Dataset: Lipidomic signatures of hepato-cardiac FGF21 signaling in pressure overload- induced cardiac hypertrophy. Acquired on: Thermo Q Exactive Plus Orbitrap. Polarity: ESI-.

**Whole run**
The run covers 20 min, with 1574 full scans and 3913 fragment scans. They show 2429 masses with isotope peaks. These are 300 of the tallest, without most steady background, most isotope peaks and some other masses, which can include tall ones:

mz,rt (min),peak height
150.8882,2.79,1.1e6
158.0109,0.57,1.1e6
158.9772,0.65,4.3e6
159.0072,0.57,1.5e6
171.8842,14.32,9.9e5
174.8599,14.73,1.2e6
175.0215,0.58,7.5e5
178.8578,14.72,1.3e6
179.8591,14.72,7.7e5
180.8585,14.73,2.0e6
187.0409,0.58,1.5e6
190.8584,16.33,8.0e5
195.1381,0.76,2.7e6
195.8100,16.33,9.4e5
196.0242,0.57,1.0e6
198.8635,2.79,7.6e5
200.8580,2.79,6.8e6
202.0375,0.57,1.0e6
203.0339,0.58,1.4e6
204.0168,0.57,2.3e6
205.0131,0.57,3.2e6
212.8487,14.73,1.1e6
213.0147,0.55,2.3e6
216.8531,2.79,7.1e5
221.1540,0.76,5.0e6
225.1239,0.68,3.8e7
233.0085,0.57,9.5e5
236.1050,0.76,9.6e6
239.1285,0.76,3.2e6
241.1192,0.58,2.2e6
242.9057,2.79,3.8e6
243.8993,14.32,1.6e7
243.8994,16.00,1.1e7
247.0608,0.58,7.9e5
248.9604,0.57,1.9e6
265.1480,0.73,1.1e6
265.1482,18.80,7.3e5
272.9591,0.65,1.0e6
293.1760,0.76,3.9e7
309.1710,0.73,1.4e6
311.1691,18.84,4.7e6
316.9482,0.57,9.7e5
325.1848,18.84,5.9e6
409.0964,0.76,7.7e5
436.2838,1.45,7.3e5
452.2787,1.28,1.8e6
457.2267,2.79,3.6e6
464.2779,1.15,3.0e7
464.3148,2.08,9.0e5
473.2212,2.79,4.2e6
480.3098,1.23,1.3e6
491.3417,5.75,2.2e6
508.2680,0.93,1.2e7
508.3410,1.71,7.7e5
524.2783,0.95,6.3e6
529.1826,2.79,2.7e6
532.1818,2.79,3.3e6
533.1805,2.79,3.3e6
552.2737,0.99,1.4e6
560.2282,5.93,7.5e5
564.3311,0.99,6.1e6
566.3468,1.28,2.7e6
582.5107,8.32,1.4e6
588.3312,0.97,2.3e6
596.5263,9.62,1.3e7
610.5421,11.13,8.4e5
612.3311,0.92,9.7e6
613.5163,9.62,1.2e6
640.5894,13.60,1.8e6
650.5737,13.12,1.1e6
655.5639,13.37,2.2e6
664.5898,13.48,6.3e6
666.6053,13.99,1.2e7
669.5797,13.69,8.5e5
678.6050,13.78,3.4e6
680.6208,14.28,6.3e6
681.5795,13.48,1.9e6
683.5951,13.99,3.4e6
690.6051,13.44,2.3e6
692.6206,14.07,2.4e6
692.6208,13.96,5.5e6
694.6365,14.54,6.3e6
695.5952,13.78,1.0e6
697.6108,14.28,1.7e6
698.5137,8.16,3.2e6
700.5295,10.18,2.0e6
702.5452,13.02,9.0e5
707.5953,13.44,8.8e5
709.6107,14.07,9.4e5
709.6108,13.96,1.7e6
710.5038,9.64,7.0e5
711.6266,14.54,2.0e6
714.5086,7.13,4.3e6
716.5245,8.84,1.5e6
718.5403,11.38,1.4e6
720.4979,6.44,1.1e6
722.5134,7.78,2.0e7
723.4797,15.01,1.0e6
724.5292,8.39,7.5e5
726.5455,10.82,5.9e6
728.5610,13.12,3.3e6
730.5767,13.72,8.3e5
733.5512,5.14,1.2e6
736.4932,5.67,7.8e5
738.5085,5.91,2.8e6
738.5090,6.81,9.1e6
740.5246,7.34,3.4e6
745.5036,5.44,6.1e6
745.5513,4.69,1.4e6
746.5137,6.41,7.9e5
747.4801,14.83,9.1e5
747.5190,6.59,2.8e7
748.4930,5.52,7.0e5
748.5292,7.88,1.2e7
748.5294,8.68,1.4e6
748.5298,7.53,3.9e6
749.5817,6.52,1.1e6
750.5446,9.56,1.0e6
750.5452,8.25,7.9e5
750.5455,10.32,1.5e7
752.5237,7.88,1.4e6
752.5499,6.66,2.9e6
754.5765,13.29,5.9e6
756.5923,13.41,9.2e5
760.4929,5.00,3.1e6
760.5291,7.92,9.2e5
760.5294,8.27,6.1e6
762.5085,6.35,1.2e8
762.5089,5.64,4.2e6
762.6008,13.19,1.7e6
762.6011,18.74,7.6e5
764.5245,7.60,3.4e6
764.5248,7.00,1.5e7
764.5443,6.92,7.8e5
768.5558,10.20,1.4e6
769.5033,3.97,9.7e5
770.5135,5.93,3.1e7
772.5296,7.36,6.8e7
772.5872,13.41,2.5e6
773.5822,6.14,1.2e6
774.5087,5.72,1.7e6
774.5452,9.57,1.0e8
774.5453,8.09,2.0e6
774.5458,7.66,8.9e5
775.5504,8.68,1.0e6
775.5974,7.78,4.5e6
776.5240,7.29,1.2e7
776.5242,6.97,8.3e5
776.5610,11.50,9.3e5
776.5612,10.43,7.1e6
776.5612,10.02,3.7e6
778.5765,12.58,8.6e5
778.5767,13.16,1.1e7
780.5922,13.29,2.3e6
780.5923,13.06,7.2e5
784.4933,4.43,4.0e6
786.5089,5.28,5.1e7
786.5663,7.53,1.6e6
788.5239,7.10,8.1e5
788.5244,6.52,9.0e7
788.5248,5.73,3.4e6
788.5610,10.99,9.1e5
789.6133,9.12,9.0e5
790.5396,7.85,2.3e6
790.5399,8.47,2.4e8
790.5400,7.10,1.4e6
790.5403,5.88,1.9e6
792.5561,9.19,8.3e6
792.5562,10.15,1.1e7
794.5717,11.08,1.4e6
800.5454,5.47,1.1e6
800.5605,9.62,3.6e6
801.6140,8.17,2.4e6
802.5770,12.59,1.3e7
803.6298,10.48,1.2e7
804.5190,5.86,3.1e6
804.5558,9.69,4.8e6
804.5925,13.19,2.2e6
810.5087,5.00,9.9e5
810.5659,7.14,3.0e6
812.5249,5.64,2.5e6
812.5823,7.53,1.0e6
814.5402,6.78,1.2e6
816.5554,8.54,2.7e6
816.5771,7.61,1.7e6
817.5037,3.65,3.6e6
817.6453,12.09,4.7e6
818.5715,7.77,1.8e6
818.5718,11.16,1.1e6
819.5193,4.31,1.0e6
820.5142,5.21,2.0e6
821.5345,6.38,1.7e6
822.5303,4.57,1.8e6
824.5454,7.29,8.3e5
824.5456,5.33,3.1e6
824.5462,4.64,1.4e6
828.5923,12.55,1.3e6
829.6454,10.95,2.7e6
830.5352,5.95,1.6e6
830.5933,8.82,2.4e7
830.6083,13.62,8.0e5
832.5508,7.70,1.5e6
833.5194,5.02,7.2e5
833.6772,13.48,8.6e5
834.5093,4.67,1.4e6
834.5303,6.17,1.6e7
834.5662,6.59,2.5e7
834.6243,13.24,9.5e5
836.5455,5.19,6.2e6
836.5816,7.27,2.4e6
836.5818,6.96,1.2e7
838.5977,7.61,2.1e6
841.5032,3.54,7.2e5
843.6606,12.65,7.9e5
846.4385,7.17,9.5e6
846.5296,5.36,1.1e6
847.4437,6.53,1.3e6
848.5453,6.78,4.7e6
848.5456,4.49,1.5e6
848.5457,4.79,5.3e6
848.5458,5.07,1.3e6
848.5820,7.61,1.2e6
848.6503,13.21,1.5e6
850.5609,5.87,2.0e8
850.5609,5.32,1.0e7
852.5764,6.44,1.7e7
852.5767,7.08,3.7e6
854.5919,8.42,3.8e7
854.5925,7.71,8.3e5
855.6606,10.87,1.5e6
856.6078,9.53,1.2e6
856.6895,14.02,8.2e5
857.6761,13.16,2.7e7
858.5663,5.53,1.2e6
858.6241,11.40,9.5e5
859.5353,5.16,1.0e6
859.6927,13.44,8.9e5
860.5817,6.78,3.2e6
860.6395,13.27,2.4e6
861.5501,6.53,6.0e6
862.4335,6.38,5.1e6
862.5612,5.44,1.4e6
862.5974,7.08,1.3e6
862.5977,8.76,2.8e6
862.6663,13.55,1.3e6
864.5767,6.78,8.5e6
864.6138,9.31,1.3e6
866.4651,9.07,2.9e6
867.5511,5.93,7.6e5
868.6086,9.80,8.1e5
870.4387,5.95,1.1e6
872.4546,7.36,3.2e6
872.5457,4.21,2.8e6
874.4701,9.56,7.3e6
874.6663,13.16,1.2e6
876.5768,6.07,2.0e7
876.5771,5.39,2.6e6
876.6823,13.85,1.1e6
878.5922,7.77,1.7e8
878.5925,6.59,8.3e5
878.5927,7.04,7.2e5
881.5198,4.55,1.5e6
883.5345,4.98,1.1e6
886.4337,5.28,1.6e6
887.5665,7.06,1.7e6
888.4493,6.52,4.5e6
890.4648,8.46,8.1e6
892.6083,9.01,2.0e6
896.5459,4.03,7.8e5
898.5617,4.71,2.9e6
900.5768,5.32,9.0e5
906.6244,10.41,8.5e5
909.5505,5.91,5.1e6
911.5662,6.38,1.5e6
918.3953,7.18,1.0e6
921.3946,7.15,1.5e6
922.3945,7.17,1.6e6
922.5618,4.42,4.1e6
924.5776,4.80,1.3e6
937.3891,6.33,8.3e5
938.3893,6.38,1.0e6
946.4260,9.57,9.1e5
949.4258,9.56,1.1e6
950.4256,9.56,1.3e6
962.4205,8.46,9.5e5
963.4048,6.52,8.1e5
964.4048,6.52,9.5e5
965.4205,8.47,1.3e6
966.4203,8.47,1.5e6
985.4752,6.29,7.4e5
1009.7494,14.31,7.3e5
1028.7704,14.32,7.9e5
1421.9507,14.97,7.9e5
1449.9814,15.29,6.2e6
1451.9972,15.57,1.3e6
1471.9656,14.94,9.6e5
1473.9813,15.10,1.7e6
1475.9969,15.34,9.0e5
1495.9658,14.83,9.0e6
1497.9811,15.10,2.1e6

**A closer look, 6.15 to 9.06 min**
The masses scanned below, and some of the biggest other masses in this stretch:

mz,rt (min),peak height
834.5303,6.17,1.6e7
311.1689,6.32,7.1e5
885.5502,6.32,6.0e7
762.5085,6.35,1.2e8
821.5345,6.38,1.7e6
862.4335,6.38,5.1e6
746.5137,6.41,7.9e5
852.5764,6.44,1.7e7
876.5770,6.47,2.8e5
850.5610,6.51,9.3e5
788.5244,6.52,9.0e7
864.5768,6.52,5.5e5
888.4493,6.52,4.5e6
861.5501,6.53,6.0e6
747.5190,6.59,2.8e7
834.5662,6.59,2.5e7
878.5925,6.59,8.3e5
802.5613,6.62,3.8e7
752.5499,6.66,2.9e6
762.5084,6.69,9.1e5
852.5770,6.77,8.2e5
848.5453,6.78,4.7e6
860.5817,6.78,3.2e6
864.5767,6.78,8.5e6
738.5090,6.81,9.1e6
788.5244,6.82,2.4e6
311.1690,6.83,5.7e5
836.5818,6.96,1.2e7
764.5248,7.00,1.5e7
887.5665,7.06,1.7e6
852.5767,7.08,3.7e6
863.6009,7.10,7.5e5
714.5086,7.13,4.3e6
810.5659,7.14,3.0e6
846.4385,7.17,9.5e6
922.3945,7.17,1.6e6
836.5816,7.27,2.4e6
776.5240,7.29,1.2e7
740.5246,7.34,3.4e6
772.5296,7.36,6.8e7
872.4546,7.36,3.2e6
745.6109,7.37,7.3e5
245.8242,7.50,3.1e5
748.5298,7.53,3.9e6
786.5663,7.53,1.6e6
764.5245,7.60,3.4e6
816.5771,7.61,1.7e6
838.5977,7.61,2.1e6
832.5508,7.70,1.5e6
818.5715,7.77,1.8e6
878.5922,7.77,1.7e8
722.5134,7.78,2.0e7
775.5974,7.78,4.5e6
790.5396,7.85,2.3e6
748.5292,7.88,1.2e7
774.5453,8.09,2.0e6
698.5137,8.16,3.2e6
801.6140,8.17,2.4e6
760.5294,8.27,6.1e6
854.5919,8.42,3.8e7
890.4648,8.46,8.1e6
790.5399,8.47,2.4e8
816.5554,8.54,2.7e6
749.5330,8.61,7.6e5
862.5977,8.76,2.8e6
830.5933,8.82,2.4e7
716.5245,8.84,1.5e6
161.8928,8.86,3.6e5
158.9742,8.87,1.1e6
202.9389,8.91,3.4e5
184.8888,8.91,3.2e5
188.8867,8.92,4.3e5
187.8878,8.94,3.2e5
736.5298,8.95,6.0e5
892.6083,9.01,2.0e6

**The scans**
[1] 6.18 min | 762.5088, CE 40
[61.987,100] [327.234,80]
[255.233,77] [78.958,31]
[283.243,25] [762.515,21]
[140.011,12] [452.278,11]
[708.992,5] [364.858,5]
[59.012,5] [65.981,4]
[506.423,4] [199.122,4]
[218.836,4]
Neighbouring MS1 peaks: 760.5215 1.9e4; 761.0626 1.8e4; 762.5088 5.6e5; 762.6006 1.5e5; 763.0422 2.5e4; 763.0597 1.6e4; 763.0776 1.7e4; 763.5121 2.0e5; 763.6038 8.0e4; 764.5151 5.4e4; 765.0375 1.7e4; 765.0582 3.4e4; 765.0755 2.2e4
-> [M-H]- of PE 16:0_22:6, C43H74NO8P (rule-based lipid annotation). Chain lengths come from the fragments; sn-positions and double-bond positions are open.
Assigned peaks:
  m/z 762.515 precursor
  m/z 452.278 C21H43NO7P-
  m/z 327.234 C22H31O2-
  m/z 283.243 C21H31-
  m/z 255.233 C16H31O2-
  m/z 140.011 C6H4O4-•

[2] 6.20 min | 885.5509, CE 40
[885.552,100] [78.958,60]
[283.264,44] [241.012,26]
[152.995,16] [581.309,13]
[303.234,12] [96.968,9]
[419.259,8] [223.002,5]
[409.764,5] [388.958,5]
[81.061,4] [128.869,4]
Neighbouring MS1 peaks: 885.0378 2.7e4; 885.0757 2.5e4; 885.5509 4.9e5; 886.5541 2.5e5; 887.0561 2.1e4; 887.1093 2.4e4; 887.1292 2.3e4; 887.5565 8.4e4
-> Lipid: PI 18:0_20:4 (C47H83O13P, [M-H]-).
Assigned peaks:
  m/z 885.552 precursor
  m/z 581.309 C27H50O11P-
  m/z 419.259 C28H35O3-
  m/z 303.234 C20H31O2-
  m/z 283.264 C18H35O2-
  m/z 241.012 C6H10O8P-
  m/z 223.002 C6H8O7P-

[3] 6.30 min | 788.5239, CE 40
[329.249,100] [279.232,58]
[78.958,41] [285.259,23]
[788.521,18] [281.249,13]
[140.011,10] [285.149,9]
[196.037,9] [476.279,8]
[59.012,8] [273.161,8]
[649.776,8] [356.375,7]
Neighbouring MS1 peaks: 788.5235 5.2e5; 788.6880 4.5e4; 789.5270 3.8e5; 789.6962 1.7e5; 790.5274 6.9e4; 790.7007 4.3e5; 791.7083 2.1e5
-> The fragments point to phosphatidylethanolamine: PE 18:2_22:5, C45H76NO8P, [M-H]-.
Assigned peaks:
  m/z 788.521 precursor
  m/z 476.279 C23H43NO7P-
  m/z 329.249 C22H33O2-
  m/z 285.259 C21H33-
  m/z 285.149 C18H21O3-
  m/z 281.249 C18H33O2-
  m/z 279.232 C18H31O2-
  m/z 196.037 C5H11NO5P-

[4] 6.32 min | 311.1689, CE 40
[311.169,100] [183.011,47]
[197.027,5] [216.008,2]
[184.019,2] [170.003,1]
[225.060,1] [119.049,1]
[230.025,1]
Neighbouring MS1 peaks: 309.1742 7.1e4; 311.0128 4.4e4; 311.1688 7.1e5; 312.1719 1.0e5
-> Likely formula C17H28O3S ([M-H]-, ion C17H27O3S-). Estimated probability 0.98. Class: Benzene and substituted derivatives.
Assigned peaks:
  m/z 311.169 precursor
  m/z 197.027 C9H9O3S- (loss of C8H18)
  m/z 183.011 C8H7O3S- (loss of C9H20)
Candidates for C17H28O3S [M-H]-, with the chance of each:
  4-undecan-3-ylbenzenesulfonic acid, CCCCCCCCC(CC)c1ccc(S(=O)(=O)O)cc1: 13%
  4-undecan-6-ylbenzenesulfonic acid, CCCCCC(CCCCC)c1ccc(S(=O)(=O)O)cc1: 11%
  C11-LAS, CCCCCCC(CCCC)c1ccc(S(=O)(=O)O)cc1: 7%
  4-undecan-2-ylbenzenesulfonic acid, CCCCCCCCCC(C)c1ccc(S(=O)(=O)O)cc1: 7%
  other: 62%

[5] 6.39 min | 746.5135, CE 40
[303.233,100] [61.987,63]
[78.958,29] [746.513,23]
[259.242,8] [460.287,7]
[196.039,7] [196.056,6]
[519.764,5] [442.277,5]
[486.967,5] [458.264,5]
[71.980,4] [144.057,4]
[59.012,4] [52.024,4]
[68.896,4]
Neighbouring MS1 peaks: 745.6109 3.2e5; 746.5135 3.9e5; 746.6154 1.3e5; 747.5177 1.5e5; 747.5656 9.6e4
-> Ion formula probably C43H73NO7P-. This ion alone may not settle the call. Estimated probability 0.64.
Assigned peaks:
  m/z 746.513 precursor
  m/z 303.233 C20H31O2-
  m/z 259.242 C19H31-

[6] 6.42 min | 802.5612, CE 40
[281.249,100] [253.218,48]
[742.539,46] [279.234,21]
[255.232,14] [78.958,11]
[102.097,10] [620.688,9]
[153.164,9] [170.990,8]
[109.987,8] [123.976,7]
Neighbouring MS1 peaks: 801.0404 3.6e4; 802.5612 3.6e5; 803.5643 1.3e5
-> [M+HCOO]- of PC 16:1_18:1, C42H80NO8P (rule-based lipid annotation).
Assigned peaks:
  m/z 742.539 C41H77NO8P- (loss of C2H4O2)
  m/z 281.249 C18H33O2-
  m/z 255.232 C16H31O2-
  m/z 253.218 C16H29O2-
  m/z 153.164 C11H21-

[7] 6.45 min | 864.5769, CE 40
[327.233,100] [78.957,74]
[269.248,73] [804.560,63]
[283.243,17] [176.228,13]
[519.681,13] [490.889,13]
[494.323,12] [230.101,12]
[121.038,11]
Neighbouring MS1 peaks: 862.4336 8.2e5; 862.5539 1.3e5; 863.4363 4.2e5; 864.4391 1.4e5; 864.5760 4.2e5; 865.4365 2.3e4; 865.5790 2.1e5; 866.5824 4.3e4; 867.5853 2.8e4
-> Ion formula probably C48H83NO10P-.
Assigned peaks:
  m/z 494.323 C28H46O7-•
  m/z 327.233 C22H31O2-
  m/z 283.243 C21H31-
  m/z 269.248 C17H33O2-

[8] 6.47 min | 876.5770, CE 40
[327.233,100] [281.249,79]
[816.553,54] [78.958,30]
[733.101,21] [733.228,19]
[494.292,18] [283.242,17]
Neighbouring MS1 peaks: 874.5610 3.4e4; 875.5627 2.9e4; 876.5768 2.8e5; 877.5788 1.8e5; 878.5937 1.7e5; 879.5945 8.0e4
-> [M+HCOO]- of PC 18:1_22:6, C48H82NO8P (rule-based lipid annotation). Double-bond positions are not determined.
Assigned peaks:
  m/z 816.553 C47H79NO8P- (loss of C2H4O2)
  m/z 494.292 C30H40NO5-
  m/z 327.233 C22H31O2-
  m/z 281.249 C18H33O2-

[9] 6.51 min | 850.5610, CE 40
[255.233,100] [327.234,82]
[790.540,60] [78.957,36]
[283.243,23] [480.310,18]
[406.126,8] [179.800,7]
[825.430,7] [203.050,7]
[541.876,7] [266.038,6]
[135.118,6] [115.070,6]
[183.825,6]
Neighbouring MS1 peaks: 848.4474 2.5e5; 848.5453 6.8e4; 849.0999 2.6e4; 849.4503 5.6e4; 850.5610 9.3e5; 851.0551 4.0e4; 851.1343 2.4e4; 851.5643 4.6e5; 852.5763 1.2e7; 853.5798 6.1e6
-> The fragments point to phosphatidylcholine: PC 16:0_22:6, C46H80NO8P, [M+HCOO]-. Double-bond positions are not determined.
Assigned peaks:
  m/z 790.540 C45H77NO8P- (loss of C2H4O2)
  m/z 480.310 C23H47NO7P-
  m/z 406.126 C16H25NO9P-
  m/z 327.234 C22H31O2-
  m/z 283.243 C21H31-
  m/z 255.233 C16H31O2-
  m/z 135.118 C10H15-

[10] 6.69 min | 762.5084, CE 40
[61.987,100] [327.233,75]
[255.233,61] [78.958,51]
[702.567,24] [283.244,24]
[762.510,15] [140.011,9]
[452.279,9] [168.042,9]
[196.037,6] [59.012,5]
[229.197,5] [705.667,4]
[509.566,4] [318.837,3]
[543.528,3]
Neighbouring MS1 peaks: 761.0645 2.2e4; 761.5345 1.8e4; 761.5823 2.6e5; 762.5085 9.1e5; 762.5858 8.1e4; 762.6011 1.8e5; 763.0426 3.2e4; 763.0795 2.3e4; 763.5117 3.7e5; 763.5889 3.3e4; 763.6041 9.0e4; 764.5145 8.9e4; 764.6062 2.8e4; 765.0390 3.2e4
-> PE 16:0_22:6, C43H74NO8P, [M-H]-; phosphatidylethanolamine by its class-specific fragments.
Assigned peaks:
  m/z 762.510 precursor
  m/z 452.279 C21H43NO7P-
  m/z 327.233 C22H31O2-
  m/z 283.244 C21H31-
  m/z 255.233 C16H31O2-

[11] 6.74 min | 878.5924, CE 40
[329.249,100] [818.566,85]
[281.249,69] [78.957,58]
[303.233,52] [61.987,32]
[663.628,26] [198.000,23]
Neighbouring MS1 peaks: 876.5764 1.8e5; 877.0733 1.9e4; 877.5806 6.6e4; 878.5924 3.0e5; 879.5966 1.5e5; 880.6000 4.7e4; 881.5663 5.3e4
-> PC 18:1_22:5, C48H84NO8P, [M+HCOO]-; phosphatidylcholine by its class-specific fragments.
Assigned peaks:
  m/z 329.249 C22H33O2-
  m/z 303.233 C20H31O2-
  m/z 281.249 C18H33O2-

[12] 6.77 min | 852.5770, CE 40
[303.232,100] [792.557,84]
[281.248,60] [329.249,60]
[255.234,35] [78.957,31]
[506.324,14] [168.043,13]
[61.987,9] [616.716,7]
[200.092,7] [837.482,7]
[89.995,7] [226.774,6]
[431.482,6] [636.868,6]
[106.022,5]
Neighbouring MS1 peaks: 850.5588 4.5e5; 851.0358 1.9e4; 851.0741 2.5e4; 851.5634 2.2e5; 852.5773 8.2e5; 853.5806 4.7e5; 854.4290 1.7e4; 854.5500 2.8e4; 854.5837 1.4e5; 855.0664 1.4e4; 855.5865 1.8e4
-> Level 3: PC 38:5 | C46H82NO8P | [M+HCOO]-.
Assigned peaks:
  m/z 792.557 C45H79NO8P- (loss of C2H4O2)
  m/z 506.324 C25H49NO7P-
  m/z 329.249 C22H33O2-
  m/z 303.232 C20H31O2-
  m/z 281.248 C18H33O2-
  m/z 200.092 C9H14NO4-
  m/z 168.043 C4H11NO4P-

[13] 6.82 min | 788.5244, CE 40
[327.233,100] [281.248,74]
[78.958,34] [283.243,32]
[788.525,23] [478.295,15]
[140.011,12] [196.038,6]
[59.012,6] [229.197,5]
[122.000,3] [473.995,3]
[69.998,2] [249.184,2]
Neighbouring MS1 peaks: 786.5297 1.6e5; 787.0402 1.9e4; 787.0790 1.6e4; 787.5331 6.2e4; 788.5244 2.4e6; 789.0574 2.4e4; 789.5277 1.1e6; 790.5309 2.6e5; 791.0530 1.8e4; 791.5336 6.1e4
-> Lipid: PE 18:1_22:6 (C45H76NO8P, [M-H]-).
Assigned peaks:
  m/z 788.525 precursor
  m/z 478.295 C30H40NO4-
  m/z 327.233 C22H31O2-
  m/z 283.243 C21H31-
  m/z 281.248 C18H33O2-
  m/z 229.197 C17H25-
  m/z 196.038 C5H11NO5P-
  m/z 140.011 C6H4O4-•

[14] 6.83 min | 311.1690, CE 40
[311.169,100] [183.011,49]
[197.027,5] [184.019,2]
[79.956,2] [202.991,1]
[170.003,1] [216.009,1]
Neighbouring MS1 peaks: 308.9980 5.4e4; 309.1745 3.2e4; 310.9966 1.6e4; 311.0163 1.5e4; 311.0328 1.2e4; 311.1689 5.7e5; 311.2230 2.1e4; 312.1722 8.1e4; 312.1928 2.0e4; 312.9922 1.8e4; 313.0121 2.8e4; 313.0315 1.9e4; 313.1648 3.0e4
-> Likely formula C17H28O3S ([M-H]-, ion C17H27O3S-). Estimated probability 0.98.
Assigned peaks:
  m/z 311.169 precursor
  m/z 197.027 C9H9O3S- (loss of C8H18)
  m/z 183.011 C8H7O3S- (loss of C9H20)
Candidates for C17H28O3S [M-H]-, with the chance of each:
  4-undecan-3-ylbenzenesulfonic acid, CCCCCCCCC(CC)c1ccc(S(=O)(=O)O)cc1: 13%
  4-undecan-6-ylbenzenesulfonic acid, CCCCCC(CCCCC)c1ccc(S(=O)(=O)O)cc1: 11%
  C11-LAS, CCCCCCC(CCCC)c1ccc(S(=O)(=O)O)cc1: 7%
  4-undecan-2-ylbenzenesulfonic acid, CCCCCCCCCC(C)c1ccc(S(=O)(=O)O)cc1: 7%
  other: 62%

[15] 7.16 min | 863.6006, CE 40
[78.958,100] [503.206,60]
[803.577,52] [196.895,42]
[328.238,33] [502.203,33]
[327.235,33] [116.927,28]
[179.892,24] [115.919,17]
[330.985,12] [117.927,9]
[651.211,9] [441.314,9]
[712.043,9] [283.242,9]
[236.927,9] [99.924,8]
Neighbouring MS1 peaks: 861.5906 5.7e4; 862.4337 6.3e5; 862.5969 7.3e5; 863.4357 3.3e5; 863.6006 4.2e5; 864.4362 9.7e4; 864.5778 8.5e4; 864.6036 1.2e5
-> Composition C49H85NO9P-; not identified further. What was isolated is the M+1 isotope of that ion.

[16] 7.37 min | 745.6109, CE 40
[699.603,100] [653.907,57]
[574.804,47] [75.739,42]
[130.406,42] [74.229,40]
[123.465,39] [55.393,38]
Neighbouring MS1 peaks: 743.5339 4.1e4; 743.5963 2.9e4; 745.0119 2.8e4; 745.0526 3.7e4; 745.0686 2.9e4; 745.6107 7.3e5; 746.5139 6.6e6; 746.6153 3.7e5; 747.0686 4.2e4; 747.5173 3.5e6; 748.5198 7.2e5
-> Ion formula probably C45H81N2O6-. Some main peaks are unassigned, so the spectrum may be mixed.

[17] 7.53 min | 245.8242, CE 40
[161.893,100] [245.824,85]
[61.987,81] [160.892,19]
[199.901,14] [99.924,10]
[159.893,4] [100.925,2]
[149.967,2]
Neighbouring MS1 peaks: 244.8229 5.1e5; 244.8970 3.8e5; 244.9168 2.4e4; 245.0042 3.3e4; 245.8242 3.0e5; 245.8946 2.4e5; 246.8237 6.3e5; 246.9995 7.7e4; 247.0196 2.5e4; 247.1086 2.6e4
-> Reads as inorganic or metal-containing ion. Estimated probability 0.80.

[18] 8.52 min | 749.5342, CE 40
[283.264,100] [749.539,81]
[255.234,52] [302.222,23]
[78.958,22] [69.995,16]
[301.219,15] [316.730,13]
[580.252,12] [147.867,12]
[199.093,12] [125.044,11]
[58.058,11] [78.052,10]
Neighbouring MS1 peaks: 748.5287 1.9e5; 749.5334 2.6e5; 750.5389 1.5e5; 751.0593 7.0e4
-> Probably PE O-38:6, C43H76NO7P, as [M-H]-. What was isolated is the M+1 isotope of that ion. Estimated probability 0.76.

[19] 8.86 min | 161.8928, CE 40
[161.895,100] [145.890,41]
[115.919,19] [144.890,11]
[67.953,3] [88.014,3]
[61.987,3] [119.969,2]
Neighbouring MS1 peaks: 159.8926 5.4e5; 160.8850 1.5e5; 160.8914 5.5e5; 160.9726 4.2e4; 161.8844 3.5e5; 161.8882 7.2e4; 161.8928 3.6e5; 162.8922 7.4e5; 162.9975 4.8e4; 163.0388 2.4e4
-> Reads as inorganic or metal-containing ion. Estimated probability 0.80. The spectrum may be mixed.

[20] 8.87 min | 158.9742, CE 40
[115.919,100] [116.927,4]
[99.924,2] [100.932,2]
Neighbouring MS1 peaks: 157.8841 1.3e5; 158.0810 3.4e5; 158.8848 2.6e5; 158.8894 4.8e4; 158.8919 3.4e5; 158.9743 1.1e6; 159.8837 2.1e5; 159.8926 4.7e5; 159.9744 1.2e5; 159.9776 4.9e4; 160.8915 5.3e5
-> Reads as inorganic or metal-containing ion. Estimated probability 0.80.

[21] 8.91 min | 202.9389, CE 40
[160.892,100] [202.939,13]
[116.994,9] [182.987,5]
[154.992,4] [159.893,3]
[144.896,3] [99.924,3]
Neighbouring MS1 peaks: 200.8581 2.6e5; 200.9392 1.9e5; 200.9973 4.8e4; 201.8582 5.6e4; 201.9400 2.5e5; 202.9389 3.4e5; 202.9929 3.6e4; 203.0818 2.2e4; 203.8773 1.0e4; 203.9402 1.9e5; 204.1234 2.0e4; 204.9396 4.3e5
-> Reads as inorganic or metal-containing ion. Estimated probability 0.80.

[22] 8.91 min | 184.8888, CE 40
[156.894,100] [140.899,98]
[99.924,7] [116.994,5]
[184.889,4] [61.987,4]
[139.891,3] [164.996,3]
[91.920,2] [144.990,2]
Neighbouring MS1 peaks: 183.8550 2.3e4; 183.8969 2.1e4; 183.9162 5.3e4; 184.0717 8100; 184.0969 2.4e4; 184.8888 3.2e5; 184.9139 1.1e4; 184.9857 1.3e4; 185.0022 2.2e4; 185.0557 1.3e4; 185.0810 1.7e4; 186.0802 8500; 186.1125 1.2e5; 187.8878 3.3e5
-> Reads as inorganic or metal-containing ion. Estimated probability 0.80.

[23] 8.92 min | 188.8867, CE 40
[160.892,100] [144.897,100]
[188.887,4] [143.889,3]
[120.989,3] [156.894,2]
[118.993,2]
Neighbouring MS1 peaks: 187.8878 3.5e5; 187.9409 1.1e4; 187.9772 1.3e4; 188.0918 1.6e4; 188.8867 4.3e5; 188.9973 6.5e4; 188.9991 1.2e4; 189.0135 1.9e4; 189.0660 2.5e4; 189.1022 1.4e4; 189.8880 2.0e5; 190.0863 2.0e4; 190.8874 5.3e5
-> Reads as inorganic or metal-containing ion. Estimated probability 0.80.

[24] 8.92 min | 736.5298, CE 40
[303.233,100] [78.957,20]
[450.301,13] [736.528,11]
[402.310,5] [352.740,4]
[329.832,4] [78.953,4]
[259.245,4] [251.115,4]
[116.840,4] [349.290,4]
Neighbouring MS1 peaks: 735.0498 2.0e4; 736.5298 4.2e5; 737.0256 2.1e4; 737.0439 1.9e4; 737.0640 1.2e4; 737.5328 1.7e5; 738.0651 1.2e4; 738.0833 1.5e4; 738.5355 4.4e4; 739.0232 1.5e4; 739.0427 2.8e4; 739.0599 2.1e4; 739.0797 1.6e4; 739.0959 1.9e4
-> Ion formula probably C42H75NO7P-.
Assigned peaks:
  m/z 736.528 precursor
  m/z 303.233 C20H31O2-

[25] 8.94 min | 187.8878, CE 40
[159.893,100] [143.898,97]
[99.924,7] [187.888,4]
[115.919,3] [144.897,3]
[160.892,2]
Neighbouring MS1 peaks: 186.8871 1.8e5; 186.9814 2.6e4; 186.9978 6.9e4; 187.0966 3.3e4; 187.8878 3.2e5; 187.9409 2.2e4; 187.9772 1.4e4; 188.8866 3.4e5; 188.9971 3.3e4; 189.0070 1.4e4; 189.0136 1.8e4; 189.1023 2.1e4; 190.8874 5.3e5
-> Reads as inorganic or metal-containing ion. Estimated probability 0.80.

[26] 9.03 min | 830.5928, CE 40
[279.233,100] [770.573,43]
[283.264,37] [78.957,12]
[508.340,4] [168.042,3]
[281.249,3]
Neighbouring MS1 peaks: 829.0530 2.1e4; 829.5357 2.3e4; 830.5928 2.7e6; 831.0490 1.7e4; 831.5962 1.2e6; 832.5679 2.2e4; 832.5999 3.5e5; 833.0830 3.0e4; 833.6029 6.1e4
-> PC 18:0_18:2, C44H84NO8P, [M+HCOO]-; phosphatidylcholine by its class-specific fragments.
Assigned peaks:
  m/z 283.264 C18H35O2-
  m/z 279.233 C18H31O2-

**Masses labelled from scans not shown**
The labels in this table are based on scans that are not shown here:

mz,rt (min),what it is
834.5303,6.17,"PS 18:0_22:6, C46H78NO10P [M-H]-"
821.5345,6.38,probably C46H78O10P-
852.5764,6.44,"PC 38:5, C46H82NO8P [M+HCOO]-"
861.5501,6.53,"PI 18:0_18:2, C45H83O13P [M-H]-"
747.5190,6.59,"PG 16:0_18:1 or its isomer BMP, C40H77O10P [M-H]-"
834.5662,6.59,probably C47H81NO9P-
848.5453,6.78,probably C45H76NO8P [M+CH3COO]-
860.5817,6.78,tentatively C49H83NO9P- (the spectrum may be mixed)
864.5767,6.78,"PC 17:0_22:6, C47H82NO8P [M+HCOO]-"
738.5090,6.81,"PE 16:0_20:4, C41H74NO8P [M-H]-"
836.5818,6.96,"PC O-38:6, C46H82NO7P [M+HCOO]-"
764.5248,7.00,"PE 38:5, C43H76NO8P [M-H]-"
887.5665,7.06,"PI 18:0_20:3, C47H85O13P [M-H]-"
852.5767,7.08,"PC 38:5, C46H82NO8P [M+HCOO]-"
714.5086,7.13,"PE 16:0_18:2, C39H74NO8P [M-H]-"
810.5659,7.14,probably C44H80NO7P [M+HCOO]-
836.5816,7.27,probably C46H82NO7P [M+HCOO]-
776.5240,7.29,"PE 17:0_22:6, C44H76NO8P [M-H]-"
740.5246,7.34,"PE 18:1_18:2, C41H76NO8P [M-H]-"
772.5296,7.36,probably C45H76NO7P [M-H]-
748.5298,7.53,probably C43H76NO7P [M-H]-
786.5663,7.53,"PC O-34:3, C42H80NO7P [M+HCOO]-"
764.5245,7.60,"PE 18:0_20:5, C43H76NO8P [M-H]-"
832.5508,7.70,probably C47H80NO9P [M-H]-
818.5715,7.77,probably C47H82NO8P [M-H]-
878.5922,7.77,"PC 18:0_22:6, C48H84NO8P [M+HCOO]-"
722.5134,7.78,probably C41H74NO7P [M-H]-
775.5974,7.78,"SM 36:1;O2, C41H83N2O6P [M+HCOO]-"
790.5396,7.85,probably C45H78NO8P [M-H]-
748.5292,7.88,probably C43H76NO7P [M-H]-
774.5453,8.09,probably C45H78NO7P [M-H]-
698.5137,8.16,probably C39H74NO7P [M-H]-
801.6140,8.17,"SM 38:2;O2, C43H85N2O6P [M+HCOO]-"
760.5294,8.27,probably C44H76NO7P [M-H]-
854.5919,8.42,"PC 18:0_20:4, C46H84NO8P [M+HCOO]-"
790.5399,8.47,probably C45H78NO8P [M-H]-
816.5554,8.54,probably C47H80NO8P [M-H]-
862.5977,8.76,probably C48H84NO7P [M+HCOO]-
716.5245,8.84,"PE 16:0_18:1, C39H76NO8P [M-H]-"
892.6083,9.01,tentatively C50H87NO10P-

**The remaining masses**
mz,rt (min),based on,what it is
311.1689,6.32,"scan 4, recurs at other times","probably C17H28O3S [M-H]- (perhaps background, or a peak's tail)"
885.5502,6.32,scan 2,"PI 18:0_20:4, C47H83O13P [M-H]-"
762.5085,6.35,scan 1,"PE 16:0_22:6, C43H74NO8P [M-H]-"
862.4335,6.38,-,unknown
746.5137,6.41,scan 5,tentatively C43H73NO7P-
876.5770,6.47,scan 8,"PC 18:1_22:6, C48H82NO8P [M+HCOO]-"
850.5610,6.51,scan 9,"PC 16:0_22:6, C46H80NO8P [M+HCOO]-"
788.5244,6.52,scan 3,"PE 18:2_22:5, C45H76NO8P [M-H]-"
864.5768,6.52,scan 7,tentatively C48H83NO10P-
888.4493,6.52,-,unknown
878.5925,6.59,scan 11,"PC 18:1_22:5, C48H84NO8P [M+HCOO]-"
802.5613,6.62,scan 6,"PC 16:1_18:1, C42H80NO8P [M+HCOO]-"
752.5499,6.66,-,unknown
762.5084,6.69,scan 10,"PE 16:0_22:6, C43H74NO8P [M-H]-"
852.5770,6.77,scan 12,"PC 38:5, C46H82NO8P [M+HCOO]-"
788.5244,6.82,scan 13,"PE 18:1_22:6, C45H76NO8P [M-H]-"
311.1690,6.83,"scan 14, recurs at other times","probably C17H28O3S [M-H]- (perhaps background, or a peak's tail)"
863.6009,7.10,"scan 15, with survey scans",probably an isotope peak of 862.5974
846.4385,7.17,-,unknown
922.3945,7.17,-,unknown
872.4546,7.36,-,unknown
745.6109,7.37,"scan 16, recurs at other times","tentatively C45H81N2O6- (the spectrum may be mixed) (perhaps background, or a peak's tail)"
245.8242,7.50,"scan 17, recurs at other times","probably an inorganic or metal-containing ion (perhaps background, or a peak's tail)"
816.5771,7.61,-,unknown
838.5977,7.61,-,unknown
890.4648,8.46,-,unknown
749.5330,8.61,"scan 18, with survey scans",probably an isotope peak of 748.5294
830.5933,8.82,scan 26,"PC 18:0_18:2, C44H84NO8P [M+HCOO]-"
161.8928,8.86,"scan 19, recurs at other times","probably an inorganic or metal-containing ion (perhaps background, or a peak's tail)"
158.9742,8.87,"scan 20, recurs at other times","probably an inorganic or metal-containing ion (perhaps background, or a peak's tail)"
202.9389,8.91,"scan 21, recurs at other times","probably an inorganic or metal-containing ion (perhaps background, or a peak's tail)"
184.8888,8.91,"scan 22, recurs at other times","probably an inorganic or metal-containing ion (perhaps background, or a peak's tail)"
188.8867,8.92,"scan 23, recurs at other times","probably an inorganic or metal-containing ion (perhaps background, or a peak's tail)"
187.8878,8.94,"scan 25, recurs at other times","probably an inorganic or metal-containing ion (perhaps background, or a peak's tail)"
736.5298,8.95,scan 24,tentatively C42H75NO7P-